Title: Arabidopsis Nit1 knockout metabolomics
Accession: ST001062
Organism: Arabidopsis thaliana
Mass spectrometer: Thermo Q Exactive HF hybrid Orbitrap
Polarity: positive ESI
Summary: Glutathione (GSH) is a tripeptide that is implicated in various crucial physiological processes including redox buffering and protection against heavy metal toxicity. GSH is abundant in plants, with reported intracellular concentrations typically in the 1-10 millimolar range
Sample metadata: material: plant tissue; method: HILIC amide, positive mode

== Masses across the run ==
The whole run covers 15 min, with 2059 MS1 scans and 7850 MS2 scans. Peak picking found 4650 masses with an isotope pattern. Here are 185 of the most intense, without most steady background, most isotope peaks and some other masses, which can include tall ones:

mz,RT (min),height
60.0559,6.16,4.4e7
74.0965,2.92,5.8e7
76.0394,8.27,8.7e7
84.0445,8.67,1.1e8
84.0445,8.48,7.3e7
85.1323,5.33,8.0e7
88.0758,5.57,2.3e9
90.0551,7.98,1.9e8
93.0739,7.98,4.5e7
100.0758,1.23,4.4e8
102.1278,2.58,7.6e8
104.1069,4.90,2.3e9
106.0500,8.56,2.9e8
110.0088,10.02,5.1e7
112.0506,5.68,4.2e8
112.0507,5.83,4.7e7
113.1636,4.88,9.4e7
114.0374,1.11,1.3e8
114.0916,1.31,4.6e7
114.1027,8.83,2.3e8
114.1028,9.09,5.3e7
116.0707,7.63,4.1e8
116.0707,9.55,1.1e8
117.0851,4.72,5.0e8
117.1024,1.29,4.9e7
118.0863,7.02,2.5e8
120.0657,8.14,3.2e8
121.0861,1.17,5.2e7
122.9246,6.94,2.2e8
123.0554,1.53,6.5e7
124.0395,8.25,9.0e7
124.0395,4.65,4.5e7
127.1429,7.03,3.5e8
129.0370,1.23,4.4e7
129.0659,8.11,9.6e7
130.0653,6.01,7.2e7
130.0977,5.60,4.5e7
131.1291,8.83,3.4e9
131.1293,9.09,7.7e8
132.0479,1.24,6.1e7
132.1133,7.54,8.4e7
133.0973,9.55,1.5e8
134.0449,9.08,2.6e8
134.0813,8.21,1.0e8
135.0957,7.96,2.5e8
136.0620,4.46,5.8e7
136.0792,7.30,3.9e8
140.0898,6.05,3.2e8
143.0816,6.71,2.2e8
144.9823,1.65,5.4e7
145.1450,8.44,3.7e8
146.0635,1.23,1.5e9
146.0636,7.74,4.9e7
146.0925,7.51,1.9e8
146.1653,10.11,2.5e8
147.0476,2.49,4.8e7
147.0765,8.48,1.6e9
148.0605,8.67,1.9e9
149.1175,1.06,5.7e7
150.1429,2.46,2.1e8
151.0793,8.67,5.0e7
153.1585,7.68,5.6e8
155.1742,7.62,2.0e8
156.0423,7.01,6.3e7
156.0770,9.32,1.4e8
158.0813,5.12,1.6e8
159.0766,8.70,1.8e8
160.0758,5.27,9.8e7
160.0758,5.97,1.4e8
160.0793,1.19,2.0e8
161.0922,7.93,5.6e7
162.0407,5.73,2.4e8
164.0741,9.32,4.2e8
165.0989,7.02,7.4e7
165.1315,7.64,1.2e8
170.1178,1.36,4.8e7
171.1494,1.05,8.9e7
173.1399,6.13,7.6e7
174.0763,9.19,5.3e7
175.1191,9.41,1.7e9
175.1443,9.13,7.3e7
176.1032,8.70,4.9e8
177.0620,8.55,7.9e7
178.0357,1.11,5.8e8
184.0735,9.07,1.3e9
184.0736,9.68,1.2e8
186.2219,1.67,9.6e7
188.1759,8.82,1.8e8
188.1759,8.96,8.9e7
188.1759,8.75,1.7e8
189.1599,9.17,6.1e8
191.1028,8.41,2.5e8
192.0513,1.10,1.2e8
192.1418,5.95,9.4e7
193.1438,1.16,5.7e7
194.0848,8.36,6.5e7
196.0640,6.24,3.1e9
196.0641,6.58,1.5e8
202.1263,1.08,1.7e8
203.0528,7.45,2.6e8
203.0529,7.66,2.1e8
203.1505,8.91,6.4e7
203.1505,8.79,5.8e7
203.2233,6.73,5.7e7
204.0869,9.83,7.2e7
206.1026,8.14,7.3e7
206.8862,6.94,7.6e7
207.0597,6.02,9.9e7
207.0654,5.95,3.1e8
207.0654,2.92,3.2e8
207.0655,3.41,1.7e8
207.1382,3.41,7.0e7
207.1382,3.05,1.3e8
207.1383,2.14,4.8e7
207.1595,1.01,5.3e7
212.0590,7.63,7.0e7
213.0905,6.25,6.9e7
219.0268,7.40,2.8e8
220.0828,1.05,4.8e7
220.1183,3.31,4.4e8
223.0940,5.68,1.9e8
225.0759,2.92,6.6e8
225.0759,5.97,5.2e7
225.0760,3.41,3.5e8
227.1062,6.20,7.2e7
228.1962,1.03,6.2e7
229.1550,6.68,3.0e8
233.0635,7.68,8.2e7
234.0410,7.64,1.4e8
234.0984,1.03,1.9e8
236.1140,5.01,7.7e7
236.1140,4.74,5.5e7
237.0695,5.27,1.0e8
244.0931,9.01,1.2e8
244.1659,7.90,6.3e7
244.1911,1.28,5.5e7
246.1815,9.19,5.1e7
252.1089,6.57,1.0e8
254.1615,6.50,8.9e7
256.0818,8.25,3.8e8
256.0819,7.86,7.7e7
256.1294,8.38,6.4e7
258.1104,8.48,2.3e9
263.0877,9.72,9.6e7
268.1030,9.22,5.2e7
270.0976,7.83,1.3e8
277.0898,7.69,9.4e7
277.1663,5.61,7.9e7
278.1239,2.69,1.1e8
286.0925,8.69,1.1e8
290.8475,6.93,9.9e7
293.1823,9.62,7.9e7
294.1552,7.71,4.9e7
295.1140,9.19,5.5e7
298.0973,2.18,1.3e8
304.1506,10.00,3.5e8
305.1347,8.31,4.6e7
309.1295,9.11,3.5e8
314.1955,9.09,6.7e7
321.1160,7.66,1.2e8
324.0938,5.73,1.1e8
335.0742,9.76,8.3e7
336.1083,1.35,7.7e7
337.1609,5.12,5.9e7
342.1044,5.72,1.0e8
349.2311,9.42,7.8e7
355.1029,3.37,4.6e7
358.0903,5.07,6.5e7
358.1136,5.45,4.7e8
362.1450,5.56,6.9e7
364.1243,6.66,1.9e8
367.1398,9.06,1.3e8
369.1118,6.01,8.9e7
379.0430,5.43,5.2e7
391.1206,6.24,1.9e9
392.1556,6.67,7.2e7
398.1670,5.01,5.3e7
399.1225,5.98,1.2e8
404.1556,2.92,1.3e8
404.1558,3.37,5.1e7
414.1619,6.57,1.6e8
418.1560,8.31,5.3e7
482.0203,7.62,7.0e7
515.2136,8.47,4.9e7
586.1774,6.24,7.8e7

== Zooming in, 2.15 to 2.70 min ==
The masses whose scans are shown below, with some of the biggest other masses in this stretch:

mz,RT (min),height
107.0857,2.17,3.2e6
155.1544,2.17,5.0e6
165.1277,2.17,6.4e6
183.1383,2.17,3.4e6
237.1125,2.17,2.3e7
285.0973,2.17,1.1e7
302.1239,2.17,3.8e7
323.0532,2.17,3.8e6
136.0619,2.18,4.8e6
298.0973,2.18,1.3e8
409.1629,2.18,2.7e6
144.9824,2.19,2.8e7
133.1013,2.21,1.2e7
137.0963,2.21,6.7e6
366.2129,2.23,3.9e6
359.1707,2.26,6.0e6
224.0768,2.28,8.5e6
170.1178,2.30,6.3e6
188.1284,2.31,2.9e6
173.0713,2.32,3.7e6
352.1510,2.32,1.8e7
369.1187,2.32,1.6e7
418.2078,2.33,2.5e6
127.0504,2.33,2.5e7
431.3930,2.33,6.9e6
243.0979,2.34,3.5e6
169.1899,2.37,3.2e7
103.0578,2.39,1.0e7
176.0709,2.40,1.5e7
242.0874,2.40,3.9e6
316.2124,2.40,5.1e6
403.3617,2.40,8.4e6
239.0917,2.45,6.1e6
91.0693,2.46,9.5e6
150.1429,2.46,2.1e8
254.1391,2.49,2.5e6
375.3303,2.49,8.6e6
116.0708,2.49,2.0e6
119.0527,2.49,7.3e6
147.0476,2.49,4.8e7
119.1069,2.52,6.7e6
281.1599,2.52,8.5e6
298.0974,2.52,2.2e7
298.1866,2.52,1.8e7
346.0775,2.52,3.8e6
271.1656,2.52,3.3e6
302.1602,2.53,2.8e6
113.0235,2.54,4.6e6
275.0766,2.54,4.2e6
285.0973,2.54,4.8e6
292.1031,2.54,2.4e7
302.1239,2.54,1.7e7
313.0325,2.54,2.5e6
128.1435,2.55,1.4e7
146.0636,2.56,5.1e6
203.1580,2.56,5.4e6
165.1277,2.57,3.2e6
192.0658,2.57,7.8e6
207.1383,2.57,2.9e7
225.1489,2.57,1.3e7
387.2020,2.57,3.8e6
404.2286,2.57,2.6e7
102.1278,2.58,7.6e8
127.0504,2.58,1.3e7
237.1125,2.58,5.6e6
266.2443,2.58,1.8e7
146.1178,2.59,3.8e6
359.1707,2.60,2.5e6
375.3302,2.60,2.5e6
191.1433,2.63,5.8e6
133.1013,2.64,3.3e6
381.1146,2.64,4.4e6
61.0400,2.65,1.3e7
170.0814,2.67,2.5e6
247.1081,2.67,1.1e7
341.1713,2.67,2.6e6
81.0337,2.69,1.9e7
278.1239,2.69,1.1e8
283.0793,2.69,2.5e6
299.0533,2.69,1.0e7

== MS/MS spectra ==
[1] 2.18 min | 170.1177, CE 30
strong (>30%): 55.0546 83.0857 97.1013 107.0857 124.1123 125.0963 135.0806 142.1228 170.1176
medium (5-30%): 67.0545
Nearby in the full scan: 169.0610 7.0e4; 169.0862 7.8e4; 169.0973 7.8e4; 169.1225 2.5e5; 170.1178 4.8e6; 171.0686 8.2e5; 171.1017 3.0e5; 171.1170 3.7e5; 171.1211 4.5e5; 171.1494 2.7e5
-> The ion is C9H16NO2+.
Fragment ions: m/z 170.1176 precursor; m/z 142.1228 C8H16NO+ loss of CO; m/z 135.0806 C9H11O+ loss of H2O + NH3; m/z 125.0963 C8H13O+ loss of CH3NO; m/z 124.1123 C8H14N+ loss of CH2O2; m/z 107.0857 C8H11+ loss of CH5NO2; m/z 97.1013 C7H13+ loss of C2H3NO2; m/z 83.0857 C6H11+ loss of C3H5NO2; m/z 67.0545 C5H7+ loss of C4H9NO2; m/z 55.0546 C4H7+ loss of C5H9NO2

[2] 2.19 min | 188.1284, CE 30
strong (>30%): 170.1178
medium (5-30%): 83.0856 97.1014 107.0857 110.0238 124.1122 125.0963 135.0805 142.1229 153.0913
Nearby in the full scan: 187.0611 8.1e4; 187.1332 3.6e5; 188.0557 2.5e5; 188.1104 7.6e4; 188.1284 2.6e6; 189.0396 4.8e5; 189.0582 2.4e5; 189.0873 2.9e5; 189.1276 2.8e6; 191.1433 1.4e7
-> Likely formula C9H17NO3 ([M+H]+, ion C9H18NO3+). Class: Fatty Acyls.
Structure candidates for C9H17NO3 [M+H]+, most likely first: 9-amino-9-oxononanoic acid, NC(=O)CCCCCCCC(=O)O 0.35; 8-amino-7-oxononanoic acid, CC(N)C(=O)CCCCCC(=O)O 0.07; 8-amino-2-methyl-8-oxooctanoic acid, CC(CCCCCC(N)=O)C(=O)O 0.05; not listed 0.53
Fragment ions: m/z 170.1178 C9H16NO2+ loss of H2O; m/z 153.0913 C9H13O2+ loss of H2O + NH3; m/z 142.1229 C8H16NO+ loss of CH2O2; m/z 135.0805 C9H11O+ loss of 2 H2O + NH3; m/z 125.0963 C8H13O+ loss of CH5NO2; m/z 124.1122 C8H14N+ loss of CH2O2 + H2O; m/z 107.0857 C8H11+; m/z 97.1014 C7H13+ loss of C2H5NO3; m/z 83.0856 C6H11+ loss of C3H7NO3

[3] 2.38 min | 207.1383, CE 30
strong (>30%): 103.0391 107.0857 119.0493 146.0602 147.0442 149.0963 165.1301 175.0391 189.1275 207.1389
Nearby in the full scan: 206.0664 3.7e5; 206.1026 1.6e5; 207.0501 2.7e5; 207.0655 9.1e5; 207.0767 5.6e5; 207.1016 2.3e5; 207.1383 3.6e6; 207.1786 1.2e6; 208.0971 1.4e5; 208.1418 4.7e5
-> The ion is C13H19O2+. May be an in-source fragment.

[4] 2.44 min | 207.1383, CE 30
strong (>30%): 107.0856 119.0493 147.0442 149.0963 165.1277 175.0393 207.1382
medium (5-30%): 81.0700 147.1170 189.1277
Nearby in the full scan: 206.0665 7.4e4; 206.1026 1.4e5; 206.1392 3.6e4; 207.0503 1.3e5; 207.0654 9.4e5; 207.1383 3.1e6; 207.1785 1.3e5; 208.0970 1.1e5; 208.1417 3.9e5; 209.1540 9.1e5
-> The ion is C13H19O2+. May be an in-source fragment.
Fragment ions: m/z 207.1382 precursor; m/z 189.1277 C13H17O+ loss of H2O; m/z 165.1277 C11H17O+ loss of C2H2O; m/z 149.0963 C10H13O+ loss of C3H6O; m/z 147.1170 C11H15+ loss of C2H4O2; m/z 119.0493 C8H7O+ loss of C5H12O; m/z 107.0856 C8H11+ loss of C5H8O2; m/z 81.0700 C6H9+ loss of C7H10O2

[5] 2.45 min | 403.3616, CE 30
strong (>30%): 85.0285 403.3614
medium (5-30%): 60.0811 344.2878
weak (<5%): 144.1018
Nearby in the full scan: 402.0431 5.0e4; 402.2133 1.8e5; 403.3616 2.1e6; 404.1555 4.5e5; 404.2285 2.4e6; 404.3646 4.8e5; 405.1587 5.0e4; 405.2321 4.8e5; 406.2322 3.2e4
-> Low-mass fragments fit 85.0285 C4H5O2+, 60.0811 C3H10N+. No confident formula. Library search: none.

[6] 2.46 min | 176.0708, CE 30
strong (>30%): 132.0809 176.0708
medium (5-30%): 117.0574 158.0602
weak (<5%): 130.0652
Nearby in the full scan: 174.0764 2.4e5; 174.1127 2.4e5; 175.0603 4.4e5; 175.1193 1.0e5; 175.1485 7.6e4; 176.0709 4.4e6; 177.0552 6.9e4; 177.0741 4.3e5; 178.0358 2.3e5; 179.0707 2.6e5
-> [M+H]+ of C10H9NO2; best candidate, uncertain: 1-Methylindole-3-carboxylic acid, Cn1cc(C(=O)O)c2ccccc21. Class: Indoles and derivatives.
Structure candidates for C10H9NO2 [M+H]+, most likely first: 1-Methylindole-3-carboxylic acid, Cn1cc(C(=O)O)c2ccccc21 0.51; not listed 0.49
Fragment ions: m/z 176.0708 precursor; m/z 158.0602 C10H8NO+ loss of H2O; m/z 132.0809 C9H10N+ loss of CO2; m/z 130.0652 C9H8N+ loss of CH2O2

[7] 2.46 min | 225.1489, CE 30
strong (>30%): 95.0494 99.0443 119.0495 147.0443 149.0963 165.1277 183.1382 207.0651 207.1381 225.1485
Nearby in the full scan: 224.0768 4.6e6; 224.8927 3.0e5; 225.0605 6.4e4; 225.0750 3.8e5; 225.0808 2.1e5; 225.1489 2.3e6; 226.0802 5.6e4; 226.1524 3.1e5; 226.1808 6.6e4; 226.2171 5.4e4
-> Likely formula C13H20O3 ([M+H]+, ion C13H21O3+).
Fragment ions: m/z 225.1485 precursor; m/z 207.1381 C13H19O2+ loss of H2O; m/z 183.1382 C11H19O2+ loss of C2H2O; m/z 165.1277 C11H17O+ loss of C2H4O2; m/z 149.0963 C10H13O+ loss of C3H8O2; m/z 119.0495 C8H7O+; m/z 99.0443 C5H7O2+ loss of C8H14O; m/z 95.0494 C6H7O+ loss of C7H14O2

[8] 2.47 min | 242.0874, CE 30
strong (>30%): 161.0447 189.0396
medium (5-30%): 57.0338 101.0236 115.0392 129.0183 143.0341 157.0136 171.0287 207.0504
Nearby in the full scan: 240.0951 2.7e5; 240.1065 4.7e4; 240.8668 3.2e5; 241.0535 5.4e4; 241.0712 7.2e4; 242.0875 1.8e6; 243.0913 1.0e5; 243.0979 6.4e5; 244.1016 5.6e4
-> Likely formula C7H12O8 ([M+NH4]+, ion C7H16NO8+).
Structure candidates for C7H12O8 [M+NH4]+, most likely first: 2,3,5-trihydroxy-4-methoxyhexanedioic acid, COC(C(O)C(=O)O)C(O)C(O)C(=O)O 0.07; 3,4,5,6-tetrahydroxy-4-methoxyoxane-2-carboxylic acid, COC1(O)C(O)C(O)OC(C(=O)O)C1O 0.04; 3,4,5,6-tetrahydroxy-3-methoxyoxane-2-carboxylic acid, COC1(O)C(C(=O)O)OC(O)C(O)C1O 0.04; 2,3,4-trihydroxy-5-methoxyhexanedioic acid, COC(C(=O)O)C(O)C(O)C(O)C(=O)O (in silico) 0.03; not listed 0.82
Fragment ions: m/z 207.0504 C7H11O7+ loss of H2O + NH3; m/z 189.0396 C7H9O6+ loss of 2 H2O + NH3; m/z 171.0287 C7H7O5+; m/z 161.0447 C6H9O5+; m/z 157.0136 C6H5O5+; m/z 143.0341 C6H7O4+; m/z 129.0183 C5H5O4+; m/z 115.0392 C5H7O3+; m/z 101.0236 C4H5O3+; m/z 57.0338 C3H5O+ loss of C4H11NO7

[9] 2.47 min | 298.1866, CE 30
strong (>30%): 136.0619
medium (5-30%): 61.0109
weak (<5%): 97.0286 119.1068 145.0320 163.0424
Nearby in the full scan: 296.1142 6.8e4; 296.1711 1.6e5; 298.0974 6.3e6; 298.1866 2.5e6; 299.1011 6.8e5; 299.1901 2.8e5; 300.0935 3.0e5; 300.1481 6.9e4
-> The ion is C12H28NO7+. A better scan would help confirm this. The spectrum may be mixed.

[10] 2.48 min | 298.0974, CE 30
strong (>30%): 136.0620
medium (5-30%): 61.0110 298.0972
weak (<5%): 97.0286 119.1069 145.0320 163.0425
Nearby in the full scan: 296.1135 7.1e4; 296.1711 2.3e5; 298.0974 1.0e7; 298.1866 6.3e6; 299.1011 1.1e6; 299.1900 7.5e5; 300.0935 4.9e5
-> [M+H]+, C11H15N5O3S, CSCC1OC(n2cnc3c(N)ncnc32)C(O)C1O, 5'-methylthioadenosine [level 2]. Compound class: Nucleosides, nucleotides, and analogues > 5-deoxyribonucleosides.
Fragment ions: m/z 298.0972 precursor; m/z 163.0425 C6H11O3S+ (*C1OC(CSC)C(O)C1O); m/z 145.0320 C6H9O2S+ loss of C5H7N5O; m/z 136.0620 C5H6N5+ protonated adenine; m/z 97.0286 C5H5O2+; m/z 61.0110 C2H5S+

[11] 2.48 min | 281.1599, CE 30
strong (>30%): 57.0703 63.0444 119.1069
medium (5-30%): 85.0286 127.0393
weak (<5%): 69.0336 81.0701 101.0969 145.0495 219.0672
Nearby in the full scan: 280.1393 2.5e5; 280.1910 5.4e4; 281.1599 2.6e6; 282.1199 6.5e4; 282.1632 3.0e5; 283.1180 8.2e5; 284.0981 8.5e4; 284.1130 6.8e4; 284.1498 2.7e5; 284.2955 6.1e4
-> Likely formula C12H24O7 ([M+H]+, ion C12H25O7+). Class: Organooxygen compounds.
Structure candidates for C12H24O7 [M+H]+, most likely first: 2-(2-butoxyethoxy)-6-(hydroxymethyl)oxane-3,4,5-triol, CCCCOCCOC1OC(CO)C(O)C(O)C1O (in silico) 0.22; not listed 0.78
Fragment ions: m/z 145.0495 C6H9O4+; m/z 127.0393 C6H7O3+; m/z 119.1069 C6H15O2+ loss of C6H10O5; m/z 85.0286 C4H5O2+; m/z 63.0444 C2H7O2+; m/z 57.0703 C4H9+

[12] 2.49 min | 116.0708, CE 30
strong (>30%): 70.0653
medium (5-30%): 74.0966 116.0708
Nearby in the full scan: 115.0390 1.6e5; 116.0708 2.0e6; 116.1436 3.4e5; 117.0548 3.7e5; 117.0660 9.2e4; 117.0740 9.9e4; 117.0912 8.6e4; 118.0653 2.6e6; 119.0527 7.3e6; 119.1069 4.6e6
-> The ion is C5H10NO2+. Class: Carboxylic acids and derivatives. May be an in-source fragment.
Fragment ions: m/z 116.0708 precursor; m/z 70.0653 C4H8N+ loss of CH2O2

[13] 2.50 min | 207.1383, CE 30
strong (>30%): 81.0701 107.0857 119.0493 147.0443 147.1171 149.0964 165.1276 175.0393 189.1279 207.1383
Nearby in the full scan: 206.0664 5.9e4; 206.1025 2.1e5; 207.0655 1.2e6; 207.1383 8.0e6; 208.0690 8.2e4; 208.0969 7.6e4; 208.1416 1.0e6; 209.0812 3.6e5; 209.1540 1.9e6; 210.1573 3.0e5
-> Appears at about the same time as scan 7, and together they fit one molecule, C13H20O3, as [M+H]+ there and [M+H-H2O]+ here. The ion is then C13H19O2+.
Structure candidates for C13H18O2 [M+H]+, most likely first: 3,5,5-trimethyl-4-[(E)-3-oxobut-1-enyl]cyclohex-2-en-1-one, CC(=O)C=CC1C(C)=CC(=O)CC1(C)C 0.08; 4-Oxo-b-ionone, CC(=O)C=CC1=C(C)C(=O)CCC1(C)C 0.03; not listed 0.89
Fragment ions: m/z 207.1383 precursor; m/z 189.1279 C13H17O+ loss of H2O; m/z 165.1276 C11H17O+ loss of C2H2O; m/z 149.0964 C10H13O+ loss of C3H6O; m/z 147.1171 C11H15+ loss of C2H4O2; m/z 119.0493 C8H7O+ loss of C5H12O; m/z 107.0857 C8H11+ loss of C5H8O2; m/z 81.0701 C6H9+ loss of C7H10O2

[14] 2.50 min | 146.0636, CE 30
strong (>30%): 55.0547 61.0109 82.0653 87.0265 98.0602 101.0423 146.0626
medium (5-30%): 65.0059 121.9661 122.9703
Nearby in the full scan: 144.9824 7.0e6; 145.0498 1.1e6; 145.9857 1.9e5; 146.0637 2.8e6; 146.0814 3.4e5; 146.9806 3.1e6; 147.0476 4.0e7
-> The ion is C6H12NOS+. Class: Sulfoxides.
Fragment ions: m/z 146.0626 precursor; m/z 101.0423 C5H9S+ loss of CH3NO; m/z 98.0602 C5H8NO+ loss of CH4S; m/z 87.0265 C4H7S+ loss of C2H5NO; m/z 82.0653 C5H8N+ loss of CH4OS; m/z 65.0059 CH5OS+ loss of C5H7N; m/z 61.0109 C2H5S+ loss of C4H7NO; m/z 55.0547 C4H7+ loss of C2H5NOS

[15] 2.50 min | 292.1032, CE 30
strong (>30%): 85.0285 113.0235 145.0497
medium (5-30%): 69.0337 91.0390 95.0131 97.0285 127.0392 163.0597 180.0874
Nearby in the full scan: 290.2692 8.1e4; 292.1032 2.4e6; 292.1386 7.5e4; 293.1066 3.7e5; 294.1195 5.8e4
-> The ion is C11H18NO8+. Class: Organooxygen compounds.
Fragment ions: m/z 180.0874 C6H14NO5+ loss of C5H4O3; m/z 163.0597 C6H11O5+ loss of C5H7NO3; m/z 145.0497 C6H9O4+ loss of C5H9NO4; m/z 127.0392 C6H7O3+ loss of C5H11NO5; m/z 113.0235 C5H5O3+ loss of C6H13NO5; m/z 97.0285 C5H5O2+ loss of C6H13NO6; m/z 95.0131 C5H3O2+ loss of C6H15NO6; m/z 91.0390 C3H7O3+; m/z 85.0285 C4H5O2+; m/z 69.0337 C4H5O+

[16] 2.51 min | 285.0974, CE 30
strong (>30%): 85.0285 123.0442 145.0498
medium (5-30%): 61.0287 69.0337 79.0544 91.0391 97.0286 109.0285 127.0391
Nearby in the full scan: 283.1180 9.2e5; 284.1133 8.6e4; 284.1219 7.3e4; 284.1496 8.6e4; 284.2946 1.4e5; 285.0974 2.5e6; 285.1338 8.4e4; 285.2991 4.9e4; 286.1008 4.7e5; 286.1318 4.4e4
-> Tentatively Benzoyl-beta-D-glucoside, O=C(OC1OC(CO)C(O)C(O)C1O)c1ccccc1 or a related isomer (C13H16O7, [M+H]+). Class: Organooxygen compounds.
Fragment ions: m/z 145.0498 C6H9O4+ loss of C7H8O3; m/z 127.0391 C6H7O3+ loss of C7H10O4; m/z 123.0442 C7H7O2+ loss of C6H10O5; m/z 109.0285 C6H5O2+ loss of C7H12O5; m/z 97.0286 C5H5O2+ loss of C8H12O5; m/z 91.0391 C3H7O3+ loss of C10H10O4; m/z 85.0285 C4H5O2+; m/z 79.0544 C6H7+; m/z 69.0337 C4H5O+; m/z 61.0287 C2H5O2+

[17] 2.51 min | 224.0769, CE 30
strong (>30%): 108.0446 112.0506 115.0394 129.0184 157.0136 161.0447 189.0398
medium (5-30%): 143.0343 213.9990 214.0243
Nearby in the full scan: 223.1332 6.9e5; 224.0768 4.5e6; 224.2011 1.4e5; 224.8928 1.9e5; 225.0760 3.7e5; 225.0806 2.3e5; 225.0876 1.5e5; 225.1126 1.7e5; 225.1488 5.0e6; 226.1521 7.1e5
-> The ion is C7H14NO7+.
Fragment ions: m/z 189.0398 C7H9O6+ loss of H2O + NH3; m/z 161.0447 C6H9O5+ loss of CH5NO2; m/z 157.0136 C6H5O5+; m/z 143.0343 C6H7O4+; m/z 129.0184 C5H5O4+; m/z 115.0394 C5H7O3+ loss of C2H7NO4

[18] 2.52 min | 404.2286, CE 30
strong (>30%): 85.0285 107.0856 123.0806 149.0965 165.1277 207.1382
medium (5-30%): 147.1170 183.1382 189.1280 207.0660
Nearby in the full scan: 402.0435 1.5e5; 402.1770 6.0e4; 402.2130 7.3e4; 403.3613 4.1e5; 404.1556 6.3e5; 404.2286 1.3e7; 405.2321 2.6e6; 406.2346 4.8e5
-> Likely formula C19H30O8 ([M+NH4]+, ion C19H34NO8+).
Fragment ions: m/z 207.1382 C13H19O2+ loss of C6H15NO6; m/z 207.0660 C11H11O4+; m/z 189.1280 C13H17O+; m/z 183.1382 C11H19O2+; m/z 165.1277 C11H17O+; m/z 149.0965 C10H13O+; m/z 147.1170 C11H15+; m/z 123.0806 C8H11O+; m/z 107.0856 C8H11+; m/z 85.0285 C4H5O2+

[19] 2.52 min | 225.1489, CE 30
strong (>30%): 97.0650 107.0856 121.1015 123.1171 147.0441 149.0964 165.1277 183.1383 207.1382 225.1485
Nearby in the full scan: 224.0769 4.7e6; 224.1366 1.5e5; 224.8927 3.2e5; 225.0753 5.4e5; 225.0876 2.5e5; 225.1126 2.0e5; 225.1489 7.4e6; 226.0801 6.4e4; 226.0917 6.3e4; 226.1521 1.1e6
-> The ion is C13H21O3+.
Fragment ions: m/z 225.1485 precursor; m/z 207.1382 C13H19O2+ loss of H2O; m/z 183.1383 C11H19O2+ loss of C2H2O; m/z 165.1277 C11H17O+ loss of C2H4O2; m/z 149.0964 C10H13O+ loss of C3H8O2; m/z 123.1171 C9H15+ loss of C4H6O3; m/z 121.1015 C9H13+ loss of C4H8O3; m/z 107.0856 C8H11+ loss of C5H10O3; m/z 97.0650 C6H9O+ loss of C7H12O2

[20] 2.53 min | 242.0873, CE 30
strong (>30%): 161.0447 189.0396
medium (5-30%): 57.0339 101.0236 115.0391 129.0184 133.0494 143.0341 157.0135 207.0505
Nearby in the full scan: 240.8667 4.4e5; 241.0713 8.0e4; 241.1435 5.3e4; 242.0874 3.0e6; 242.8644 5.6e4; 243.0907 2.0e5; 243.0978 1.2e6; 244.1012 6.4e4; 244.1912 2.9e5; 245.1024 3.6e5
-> Likely formula C7H12O8 ([M+NH4]+, ion C7H16NO8+).
Structure candidates for C7H12O8 [M+NH4]+, most likely first: 2,3,5-trihydroxy-4-methoxyhexanedioic acid, COC(C(O)C(=O)O)C(O)C(O)C(=O)O 0.07; 3,4,5,6-tetrahydroxy-4-methoxyoxane-2-carboxylic acid, COC1(O)C(O)C(O)OC(C(=O)O)C1O 0.04; 3,4,5,6-tetrahydroxy-3-methoxyoxane-2-carboxylic acid, COC1(O)C(C(=O)O)OC(O)C(O)C1O 0.04; 2,3,4-trihydroxy-5-methoxyhexanedioic acid, COC(C(=O)O)C(O)C(O)C(O)C(=O)O (in silico) 0.03; not listed 0.82
Fragment ions: m/z 207.0505 C7H11O7+ loss of H2O + NH3; m/z 189.0396 C7H9O6+ loss of 2 H2O + NH3; m/z 161.0447 C6H9O5+; m/z 157.0135 C6H5O5+; m/z 143.0341 C6H7O4+; m/z 133.0494 C5H9O4+ loss of C2H7NO4; m/z 129.0184 C5H5O4+; m/z 115.0391 C5H7O3+; m/z 101.0236 C4H5O3+; m/z 57.0339 C3H5O+ loss of C4H11NO7

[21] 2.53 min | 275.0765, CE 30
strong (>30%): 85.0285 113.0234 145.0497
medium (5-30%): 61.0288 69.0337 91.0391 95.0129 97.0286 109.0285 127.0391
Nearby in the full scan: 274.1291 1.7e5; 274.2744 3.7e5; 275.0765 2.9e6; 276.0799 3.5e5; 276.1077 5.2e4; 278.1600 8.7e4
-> Elutes with scan 15, and together they fit one molecule, C11H14O8, as [M+NH4]+ there and [M+H]+ here. The ion is then C11H15O8+.
Structure candidates for C11H14O8 [M+H]+, most likely first: Erigeroside, O=c1ccocc1OC1OC(CO)C(O)C(O)C1O 0.22; O=C(OC1OC(CO)C(O)C(O)C1O)c1ccco1 (in silico) 0.13; not listed 0.65
Fragment ions: m/z 145.0497 C6H9O4+ loss of C5H6O4; m/z 127.0391 C6H7O3+ loss of C5H8O5; m/z 113.0234 C5H5O3+ loss of C6H10O5; m/z 109.0285 C6H5O2+ loss of C5H10O6; m/z 97.0286 C5H5O2+ loss of C6H10O6; m/z 95.0129 C5H3O2+ loss of C6H12O6; m/z 91.0391 C3H7O3+ loss of C8H8O5; m/z 85.0285 C4H5O2+ loss of C7H10O6; m/z 69.0337 C4H5O+; m/z 61.0288 C2H5O2+

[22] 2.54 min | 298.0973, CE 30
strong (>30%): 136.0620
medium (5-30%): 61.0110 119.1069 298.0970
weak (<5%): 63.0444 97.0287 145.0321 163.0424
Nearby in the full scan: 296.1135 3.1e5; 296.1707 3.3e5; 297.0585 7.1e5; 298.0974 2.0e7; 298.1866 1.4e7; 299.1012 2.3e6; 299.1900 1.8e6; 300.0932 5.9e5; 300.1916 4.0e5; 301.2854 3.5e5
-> 5'-methylthioadenosine, C11H15N5O3S, [M+H]+, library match (level 2). SMILES C1(CSC)OC(n2cnc3c(N)ncnc32)C(O)C1O. Belongs to Nucleosides, nucleotides, and analogues / 5-deoxyribonucleosides.
Fragment ions: m/z 298.0970 precursor; m/z 163.0424 C6H11O3S+ (*C1OC(CSC)C(O)C1O); m/z 145.0321 C6H9O2S+ loss of C5H7N5O; m/z 136.0620 C5H6N5+ protonated adenine; m/z 97.0287 C5H5O2+; m/z 61.0110 C2H5S+

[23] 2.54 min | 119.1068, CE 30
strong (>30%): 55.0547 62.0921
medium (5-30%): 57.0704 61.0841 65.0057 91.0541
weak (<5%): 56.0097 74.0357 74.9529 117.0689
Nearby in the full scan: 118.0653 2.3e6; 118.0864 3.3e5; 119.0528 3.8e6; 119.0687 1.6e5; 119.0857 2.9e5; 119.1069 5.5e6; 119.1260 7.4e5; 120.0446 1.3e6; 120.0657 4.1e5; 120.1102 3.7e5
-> Appears at about the same time as scan 11, which has this ion among its fragments, so it may be a piece formed before the scan. Going by this scan only: Likely formula C6H14O2 ([M+H]+, ion C6H15O2+).
Structure candidates for C6H14O2 [M+H]+, most likely first: 1,6-hexanediol, OCCCCCCO 0.21; 1,2-Hexanediol, CCCCC(O)CO 0.05; 3-methylpentane-1,2-diol, CCC(C)C(O)CO 0.04; 4-Methyl-1,2-dihydroxypentane, CC(C)CC(O)CO 0.04; 2-Butoxyethanol, CCCCOCCO 0.03; not listed 0.63
Fragment ions: m/z 57.0704 C4H9+ loss of C2H6O2; m/z 55.0547 C4H7+

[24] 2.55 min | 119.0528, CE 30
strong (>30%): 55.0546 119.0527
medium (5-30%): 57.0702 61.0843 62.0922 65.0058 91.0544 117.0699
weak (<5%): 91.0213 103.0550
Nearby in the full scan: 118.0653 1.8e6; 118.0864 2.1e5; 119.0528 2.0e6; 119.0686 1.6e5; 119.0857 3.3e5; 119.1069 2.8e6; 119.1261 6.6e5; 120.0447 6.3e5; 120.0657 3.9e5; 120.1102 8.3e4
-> Likely formula C5H10OS ([M+H]+, ion C5H11OS+). A better scan would help confirm this. The spectrum may be mixed.
Fragment ions: m/z 119.0527 precursor; m/z 91.0213 C3H7OS+ loss of C2H4; m/z 65.0058 CH5OS+ loss of C4H6; m/z 57.0702 C4H9+ loss of CH2OS; m/z 55.0546 C4H7+ loss of CH4OS

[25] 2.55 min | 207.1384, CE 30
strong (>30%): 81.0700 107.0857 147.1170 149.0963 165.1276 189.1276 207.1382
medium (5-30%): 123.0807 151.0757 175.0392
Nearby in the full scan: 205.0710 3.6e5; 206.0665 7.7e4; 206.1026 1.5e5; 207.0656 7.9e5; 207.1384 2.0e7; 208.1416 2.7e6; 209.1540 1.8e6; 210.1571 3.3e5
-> Comes out with scan 7, and the two masses fit one molecule, C13H20O3, as [M+H]+ there and [M+H-H2O]+ here. That would make the ion C13H19O2+.
Fragment ions: m/z 207.1382 precursor; m/z 189.1276 C13H17O+ loss of H2O; m/z 165.1276 C11H17O+ loss of C2H2O; m/z 151.0757 C9H11O2+ loss of C4H8; m/z 149.0963 C10H13O+ loss of C3H6O; m/z 147.1170 C11H15+ loss of C2H4O2; m/z 123.0807 C8H11O+ loss of C5H8O; m/z 107.0857 C8H11+ loss of C5H8O2; m/z 81.0700 C6H9+ loss of C7H10O2

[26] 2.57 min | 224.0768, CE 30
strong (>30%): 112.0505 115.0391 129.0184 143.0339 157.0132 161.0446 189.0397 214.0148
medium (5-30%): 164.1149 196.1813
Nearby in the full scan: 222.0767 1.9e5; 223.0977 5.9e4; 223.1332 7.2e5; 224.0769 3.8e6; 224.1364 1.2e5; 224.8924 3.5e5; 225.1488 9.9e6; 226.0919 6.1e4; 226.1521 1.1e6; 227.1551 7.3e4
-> Likely formula C7H10O7 ([M+NH4]+, ion C7H14NO7+).
Fragment ions: m/z 189.0397 C7H9O6+ loss of H2O + NH3; m/z 161.0446 C6H9O5+ loss of CH5NO2; m/z 157.0132 C6H5O5+; m/z 143.0339 C6H7O4+; m/z 129.0184 C5H5O4+; m/z 115.0391 C5H7O3+ loss of C2H7NO4

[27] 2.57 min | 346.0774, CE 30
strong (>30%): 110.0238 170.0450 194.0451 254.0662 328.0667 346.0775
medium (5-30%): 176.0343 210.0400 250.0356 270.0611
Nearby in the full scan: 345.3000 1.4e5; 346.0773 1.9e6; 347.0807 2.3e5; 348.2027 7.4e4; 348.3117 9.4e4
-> The ion is C13H16NO10+.
Fragment ions: m/z 346.0775 precursor; m/z 328.0667 C13H14NO9+ loss of H2O; m/z 270.0611 C11H12NO7+ loss of C2H4O3; m/z 254.0662 C11H12NO6+ loss of C2H4O4; m/z 250.0356 C11H8NO6+; m/z 210.0400 C9H8NO5+ loss of C4H8O5; m/z 194.0451 C9H8NO4+ loss of C4H8O6; m/z 176.0343 C9H6NO3+ loss of C4H10O7; m/z 170.0450 C7H8NO4+ loss of C6H8O6; m/z 110.0238 C5H4NO2+

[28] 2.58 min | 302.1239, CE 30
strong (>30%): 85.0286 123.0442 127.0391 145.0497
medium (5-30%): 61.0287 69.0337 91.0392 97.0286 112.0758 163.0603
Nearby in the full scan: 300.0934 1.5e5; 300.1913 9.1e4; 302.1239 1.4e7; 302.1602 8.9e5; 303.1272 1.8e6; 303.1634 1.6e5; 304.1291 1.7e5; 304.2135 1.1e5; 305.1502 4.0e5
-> Comes out with scan 16, and together they fit one molecule, C13H16O7, as [M+H]+ there and [M+NH4]+ here. The ion is then C13H20NO7+.
Fragment ions: m/z 163.0603 C6H11O5+ loss of C7H9NO2; m/z 145.0497 C6H9O4+ loss of C7H11NO3; m/z 127.0391 C6H7O3+ loss of C7H13NO4; m/z 123.0442 C7H7O2+ loss of C6H13NO5; m/z 97.0286 C5H5O2+; m/z 91.0392 C3H7O3+; m/z 85.0286 C4H5O2+; m/z 69.0337 C4H5O+; m/z 61.0287 C2H5O2+

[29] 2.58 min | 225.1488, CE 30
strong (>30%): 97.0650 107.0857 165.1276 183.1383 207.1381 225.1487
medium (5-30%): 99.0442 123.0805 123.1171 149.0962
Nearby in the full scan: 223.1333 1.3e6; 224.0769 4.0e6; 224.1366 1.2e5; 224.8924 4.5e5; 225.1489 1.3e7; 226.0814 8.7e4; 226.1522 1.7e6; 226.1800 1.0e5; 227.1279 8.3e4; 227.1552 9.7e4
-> The ion is C13H21O3+.
Fragment ions: m/z 225.1487 precursor; m/z 207.1381 C13H19O2+ loss of H2O; m/z 183.1383 C11H19O2+ loss of C2H2O; m/z 165.1276 C11H17O+ loss of C2H4O2; m/z 149.0962 C10H13O+ loss of C3H8O2; m/z 123.1171 C9H15+ loss of C4H6O3; m/z 123.0805 C8H11O+ loss of C5H10O2; m/z 107.0857 C8H11+ loss of C5H10O3; m/z 99.0442 C5H7O2+ loss of C8H14O; m/z 97.0650 C6H9O+ loss of C7H12O2

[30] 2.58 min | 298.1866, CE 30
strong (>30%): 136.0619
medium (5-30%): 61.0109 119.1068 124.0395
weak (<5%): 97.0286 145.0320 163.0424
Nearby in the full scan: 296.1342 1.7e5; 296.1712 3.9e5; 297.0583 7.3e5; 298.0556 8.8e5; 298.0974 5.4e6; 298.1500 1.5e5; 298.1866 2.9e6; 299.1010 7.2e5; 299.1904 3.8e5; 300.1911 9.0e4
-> Comes out with scan 11, and together they fit one molecule, C12H24O7, as [M+H]+ there and [M+NH4]+ here. The ion is then C12H28NO7+.

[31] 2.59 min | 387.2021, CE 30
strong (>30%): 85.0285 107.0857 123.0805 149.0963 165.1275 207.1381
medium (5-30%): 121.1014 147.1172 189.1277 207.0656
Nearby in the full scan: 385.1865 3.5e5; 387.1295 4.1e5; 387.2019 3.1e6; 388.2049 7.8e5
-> Likely formula C19H30O8 ([M+H]+, ion C19H31O8+).
Structure candidates for C19H30O8 [M+H]+, most likely first: CC(=O)C=CC12OC1(C)CC(OC1OC(CO)C(O)C(O)C1O)CC2(C)C 0.17; CC(=O)C=CC12OC(CC1(C)C)CC2(C)OC1OC(CO)C(O)C(O)C1O 0.04; CC(=O)CCC1=C(C)C(=O)C(OC2OC(CO)C(O)C(O)C2O)CC1(C)C 0.03; not listed 0.76
Fragment ions: m/z 207.1381 C13H19O2+ loss of C6H12O6; m/z 207.0656 C11H11O4+; m/z 189.1277 C13H17O+ loss of C6H14O7; m/z 165.1275 C11H17O+; m/z 149.0963 C10H13O+; m/z 147.1172 C11H15+; m/z 123.0805 C8H11O+; m/z 121.1014 C9H13+; m/z 107.0857 C8H11+; m/z 85.0285 C4H5O2+

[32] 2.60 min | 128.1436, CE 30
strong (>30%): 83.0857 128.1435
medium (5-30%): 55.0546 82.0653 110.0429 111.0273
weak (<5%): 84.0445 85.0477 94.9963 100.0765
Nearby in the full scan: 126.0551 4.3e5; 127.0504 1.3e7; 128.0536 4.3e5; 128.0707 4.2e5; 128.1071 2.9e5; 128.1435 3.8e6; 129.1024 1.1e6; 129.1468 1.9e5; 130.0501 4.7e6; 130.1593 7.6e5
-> The ion is C8H18N+. Class: Organonitrogen compounds.
Fragment ions: m/z 128.1435 precursor; m/z 83.0857 C6H11+ loss of C2H7N; m/z 55.0546 C4H7+ loss of C4H11N

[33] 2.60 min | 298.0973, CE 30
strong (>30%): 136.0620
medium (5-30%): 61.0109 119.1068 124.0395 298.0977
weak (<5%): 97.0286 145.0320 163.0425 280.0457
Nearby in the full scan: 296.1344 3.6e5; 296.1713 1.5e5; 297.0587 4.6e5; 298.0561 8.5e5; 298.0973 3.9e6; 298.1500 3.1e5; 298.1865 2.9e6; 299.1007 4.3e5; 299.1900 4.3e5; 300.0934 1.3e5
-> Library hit: 5'-methylthioadenosine; C11H15N5O3S; [M+H]+; CSCC1OC(n2cnc3c(N)ncnc32)C(O)C1O. Class: 5-deoxyribonucleosides.
Fragment ions: m/z 298.0977 precursor; m/z 163.0425 C6H11O3S+ (*C1OC(CSC)C(O)C1O); m/z 145.0320 C6H9O2S+ loss of C5H7N5O; m/z 136.0620 C5H6N5+ protonated adenine; m/z 97.0286 C5H5O2+; m/z 61.0109 C2H5S+

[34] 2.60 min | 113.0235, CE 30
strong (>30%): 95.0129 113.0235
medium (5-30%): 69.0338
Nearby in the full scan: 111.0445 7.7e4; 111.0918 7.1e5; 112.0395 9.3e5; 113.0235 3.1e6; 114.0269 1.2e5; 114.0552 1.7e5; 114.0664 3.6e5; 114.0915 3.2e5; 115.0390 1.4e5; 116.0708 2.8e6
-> Elutes with scan 21, which has this ion among its fragments, so it may be a piece broken off in the ion source. Going by this scan only: Likely 2-Furoic acid, O=C(O)c1ccco1 (C5H4O3, [M+H]+). Class: Furans.
Structure candidates for C5H4O3 [M+H]+, most likely first: 2-Furoic acid, O=C(O)c1ccco1 0.80; not listed 0.20
Fragment ions: m/z 113.0235 precursor; m/z 95.0129 C5H3O2+ loss of H2O; m/z 69.0338 C4H5O+ loss of CO2

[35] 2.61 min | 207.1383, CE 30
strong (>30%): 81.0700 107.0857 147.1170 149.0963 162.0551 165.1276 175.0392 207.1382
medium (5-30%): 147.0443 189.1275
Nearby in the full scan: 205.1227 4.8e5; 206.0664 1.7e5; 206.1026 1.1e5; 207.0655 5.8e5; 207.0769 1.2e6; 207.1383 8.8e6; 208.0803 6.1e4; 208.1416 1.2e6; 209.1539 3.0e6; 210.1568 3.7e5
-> Elutes with scan 7, and the two masses fit one molecule, C13H20O3, as [M+H]+ there and [M+H-H2O]+ here. So this ion is probably C13H19O2+.
Fragment ions: m/z 207.1382 precursor; m/z 189.1275 C13H17O+ loss of H2O; m/z 165.1276 C11H17O+ loss of C2H2O; m/z 149.0963 C10H13O+ loss of C3H6O; m/z 147.1170 C11H15+ loss of C2H4O2; m/z 107.0857 C8H11+ loss of C5H8O2; m/z 81.0700 C6H9+ loss of C7H10O2

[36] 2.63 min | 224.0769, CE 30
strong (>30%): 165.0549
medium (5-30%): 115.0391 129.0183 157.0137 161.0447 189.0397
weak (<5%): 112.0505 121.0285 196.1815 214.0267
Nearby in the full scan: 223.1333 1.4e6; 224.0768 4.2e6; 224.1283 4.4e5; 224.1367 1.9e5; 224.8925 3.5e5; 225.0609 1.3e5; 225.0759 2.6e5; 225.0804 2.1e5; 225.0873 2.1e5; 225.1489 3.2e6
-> Ion formula probably C7H14NO7+. Some main peaks are unassigned, so the spectrum may be mixed.

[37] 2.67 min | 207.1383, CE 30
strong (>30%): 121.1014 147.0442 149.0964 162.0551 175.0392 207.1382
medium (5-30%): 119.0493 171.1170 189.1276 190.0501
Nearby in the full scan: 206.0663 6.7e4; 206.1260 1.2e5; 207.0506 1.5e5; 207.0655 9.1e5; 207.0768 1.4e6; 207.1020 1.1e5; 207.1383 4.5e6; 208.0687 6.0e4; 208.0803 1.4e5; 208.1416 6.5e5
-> This mass peaks at the same time as that of scan 7, and the two masses fit one molecule, C13H20O3, as [M+H]+ there and [M+H-H2O]+ here. The ion is then C13H19O2+.
Fragment ions: m/z 207.1382 precursor; m/z 189.1276 C13H17O+ loss of H2O; m/z 171.1170 C13H15+ loss of 2 H2O; m/z 149.0964 C10H13O+ loss of C3H6O; m/z 121.1014 C9H13+ loss of C4H6O2; m/z 119.0493 C8H7O+ loss of C5H12O

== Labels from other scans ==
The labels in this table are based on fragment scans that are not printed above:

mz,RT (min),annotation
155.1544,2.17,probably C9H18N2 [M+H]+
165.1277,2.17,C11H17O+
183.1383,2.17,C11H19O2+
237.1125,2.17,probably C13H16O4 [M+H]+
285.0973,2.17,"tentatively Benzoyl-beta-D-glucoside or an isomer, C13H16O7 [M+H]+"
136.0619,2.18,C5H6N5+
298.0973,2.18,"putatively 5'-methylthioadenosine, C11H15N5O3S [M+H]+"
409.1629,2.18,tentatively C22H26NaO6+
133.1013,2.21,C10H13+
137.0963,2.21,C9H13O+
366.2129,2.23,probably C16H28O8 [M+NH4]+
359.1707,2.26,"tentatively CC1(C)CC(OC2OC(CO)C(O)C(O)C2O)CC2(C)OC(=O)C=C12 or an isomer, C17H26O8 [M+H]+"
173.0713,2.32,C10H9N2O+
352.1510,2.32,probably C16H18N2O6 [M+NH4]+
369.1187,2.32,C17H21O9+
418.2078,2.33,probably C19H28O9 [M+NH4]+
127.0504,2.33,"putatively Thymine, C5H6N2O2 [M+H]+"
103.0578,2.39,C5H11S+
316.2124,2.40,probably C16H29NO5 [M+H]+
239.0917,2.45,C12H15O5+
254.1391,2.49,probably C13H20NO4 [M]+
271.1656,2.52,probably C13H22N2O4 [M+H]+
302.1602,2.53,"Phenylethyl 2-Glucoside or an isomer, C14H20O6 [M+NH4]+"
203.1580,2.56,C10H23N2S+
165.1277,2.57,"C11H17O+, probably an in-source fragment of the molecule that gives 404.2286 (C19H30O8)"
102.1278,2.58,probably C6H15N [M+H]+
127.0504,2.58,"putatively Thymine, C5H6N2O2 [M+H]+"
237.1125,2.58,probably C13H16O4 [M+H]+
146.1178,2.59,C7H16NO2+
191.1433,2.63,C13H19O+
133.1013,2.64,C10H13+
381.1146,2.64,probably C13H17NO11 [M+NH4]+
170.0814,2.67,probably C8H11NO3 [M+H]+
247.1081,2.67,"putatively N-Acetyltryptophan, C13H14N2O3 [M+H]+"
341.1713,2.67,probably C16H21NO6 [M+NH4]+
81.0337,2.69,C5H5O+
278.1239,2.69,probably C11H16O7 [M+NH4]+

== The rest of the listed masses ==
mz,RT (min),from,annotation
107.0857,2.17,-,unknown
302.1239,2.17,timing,probably [M+NH4]+ of the molecule that gives 285.0973 (tentatively Benzoyl-beta-D-glucoside or an isomer)
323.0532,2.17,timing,probably [M+K]+ of the molecule that gives 285.0973 (tentatively Benzoyl-beta-D-glucoside or an isomer)
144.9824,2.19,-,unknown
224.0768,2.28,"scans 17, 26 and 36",probably C7H10O7 [M+NH4]+
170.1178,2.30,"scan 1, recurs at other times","C9H16NO2+ (perhaps background, or a peak's tail)"
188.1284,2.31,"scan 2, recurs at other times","probably C9H17NO3 [M+H]+ (perhaps background, or a peak's tail)"
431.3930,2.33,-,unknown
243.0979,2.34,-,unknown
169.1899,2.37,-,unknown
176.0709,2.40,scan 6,"tentatively 1-Methylindole-3-carboxylic acid, C10H9NO2 [M+H]+"
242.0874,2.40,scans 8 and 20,probably C7H12O8 [M+NH4]+
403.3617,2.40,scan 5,unknown
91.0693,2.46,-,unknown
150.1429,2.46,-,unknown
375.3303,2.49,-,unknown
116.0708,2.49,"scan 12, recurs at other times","C5H10NO2+ (perhaps background, or a peak's tail)"
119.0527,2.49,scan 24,probably C5H10OS [M+H]+ (the spectrum may be mixed)
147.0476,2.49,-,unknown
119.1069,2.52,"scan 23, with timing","C6H15O2+, probably an in-source fragment of the molecule that gives 281.1599 (C12H24O7)"
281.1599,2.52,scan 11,probably C12H24O7 [M+H]+
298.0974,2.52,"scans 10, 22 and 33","putatively 5'-methylthioadenosine, C11H15N5O3S [M+H]+"
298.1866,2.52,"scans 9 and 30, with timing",probably [M+NH4]+ of the molecule that gives 281.1599 (C12H24O7)
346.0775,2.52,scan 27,C13H16NO10+
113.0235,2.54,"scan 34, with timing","likely 2-Furoic acid, C5H4O3 [M+H]+, though it may just be an in-source fragment of the molecule that gives 275.0766 (C11H14O8)"
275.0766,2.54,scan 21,probably C11H14O8 [M+H]+
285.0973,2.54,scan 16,"tentatively Benzoyl-beta-D-glucoside or an isomer, C13H16O7 [M+H]+"
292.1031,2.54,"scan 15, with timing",probably [M+NH4]+ of the molecule that gives 275.0766 (C11H14O8)
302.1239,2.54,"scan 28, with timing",probably [M+NH4]+ of the molecule that gives 285.0973 (tentatively Benzoyl-beta-D-glucoside or an isomer)
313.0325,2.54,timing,probably [M+K]+ of the molecule that gives 275.0766 (C11H14O8)
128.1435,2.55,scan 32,C8H18N+
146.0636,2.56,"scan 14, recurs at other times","C6H12NOS+ (perhaps background, or a peak's tail)"
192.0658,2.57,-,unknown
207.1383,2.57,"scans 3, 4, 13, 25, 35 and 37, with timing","C13H19O2+, probably an in-source fragment of the molecule that gives 404.2286 (C19H30O8)"
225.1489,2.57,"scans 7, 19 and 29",probably C13H20O3 [M+H]+
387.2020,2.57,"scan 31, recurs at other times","probably C19H30O8 [M+H]+ (perhaps background, or a peak's tail)"
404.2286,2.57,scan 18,probably C19H30O8 [M+NH4]+
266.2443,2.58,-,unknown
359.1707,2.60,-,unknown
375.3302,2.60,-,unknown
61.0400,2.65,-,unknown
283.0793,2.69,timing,probably [M+Na]+ of the molecule that gives 278.1239 (C11H16O7)
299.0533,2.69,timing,probably [M+K]+ of the molecule that gives 278.1239 (C11H16O7)

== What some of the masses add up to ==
- At 2.17 min, 3 masses probably come from one molecule, tentatively Benzoyl-beta-D-glucoside or an isomer (C13H16O7): 285.0973 [M+H]+, 302.1239 [M+NH4]+ and 323.0532 [M+K]+.
- At 2.52 min, 3 masses probably come from one molecule, C12H24O7: 281.1599 [M+H]+, 298.1866 [M+NH4]+ and 119.1069 fragment.
- At 2.54 min, 2 masses probably come from one molecule, tentatively Benzoyl-beta-D-glucoside or an isomer (C13H16O7): 285.0973 [M+H]+ and 302.1239 [M+NH4]+.
- At 2.54 min, 3 masses probably come from one molecule, C11H14O8: 275.0766 [M+H]+, 292.1031 [M+NH4]+ and 313.0325 [M+K]+.
- At 2.57 min, 3 masses probably come from one molecule, C19H30O8: 404.2286 [M+NH4]+, 165.1277 fragment and 207.1383 fragment.
- At 2.69 min, 3 masses probably come from one molecule, C11H16O7: 278.1239 [M+NH4]+, 283.0793 [M+Na]+ and 299.0533 [M+K]+.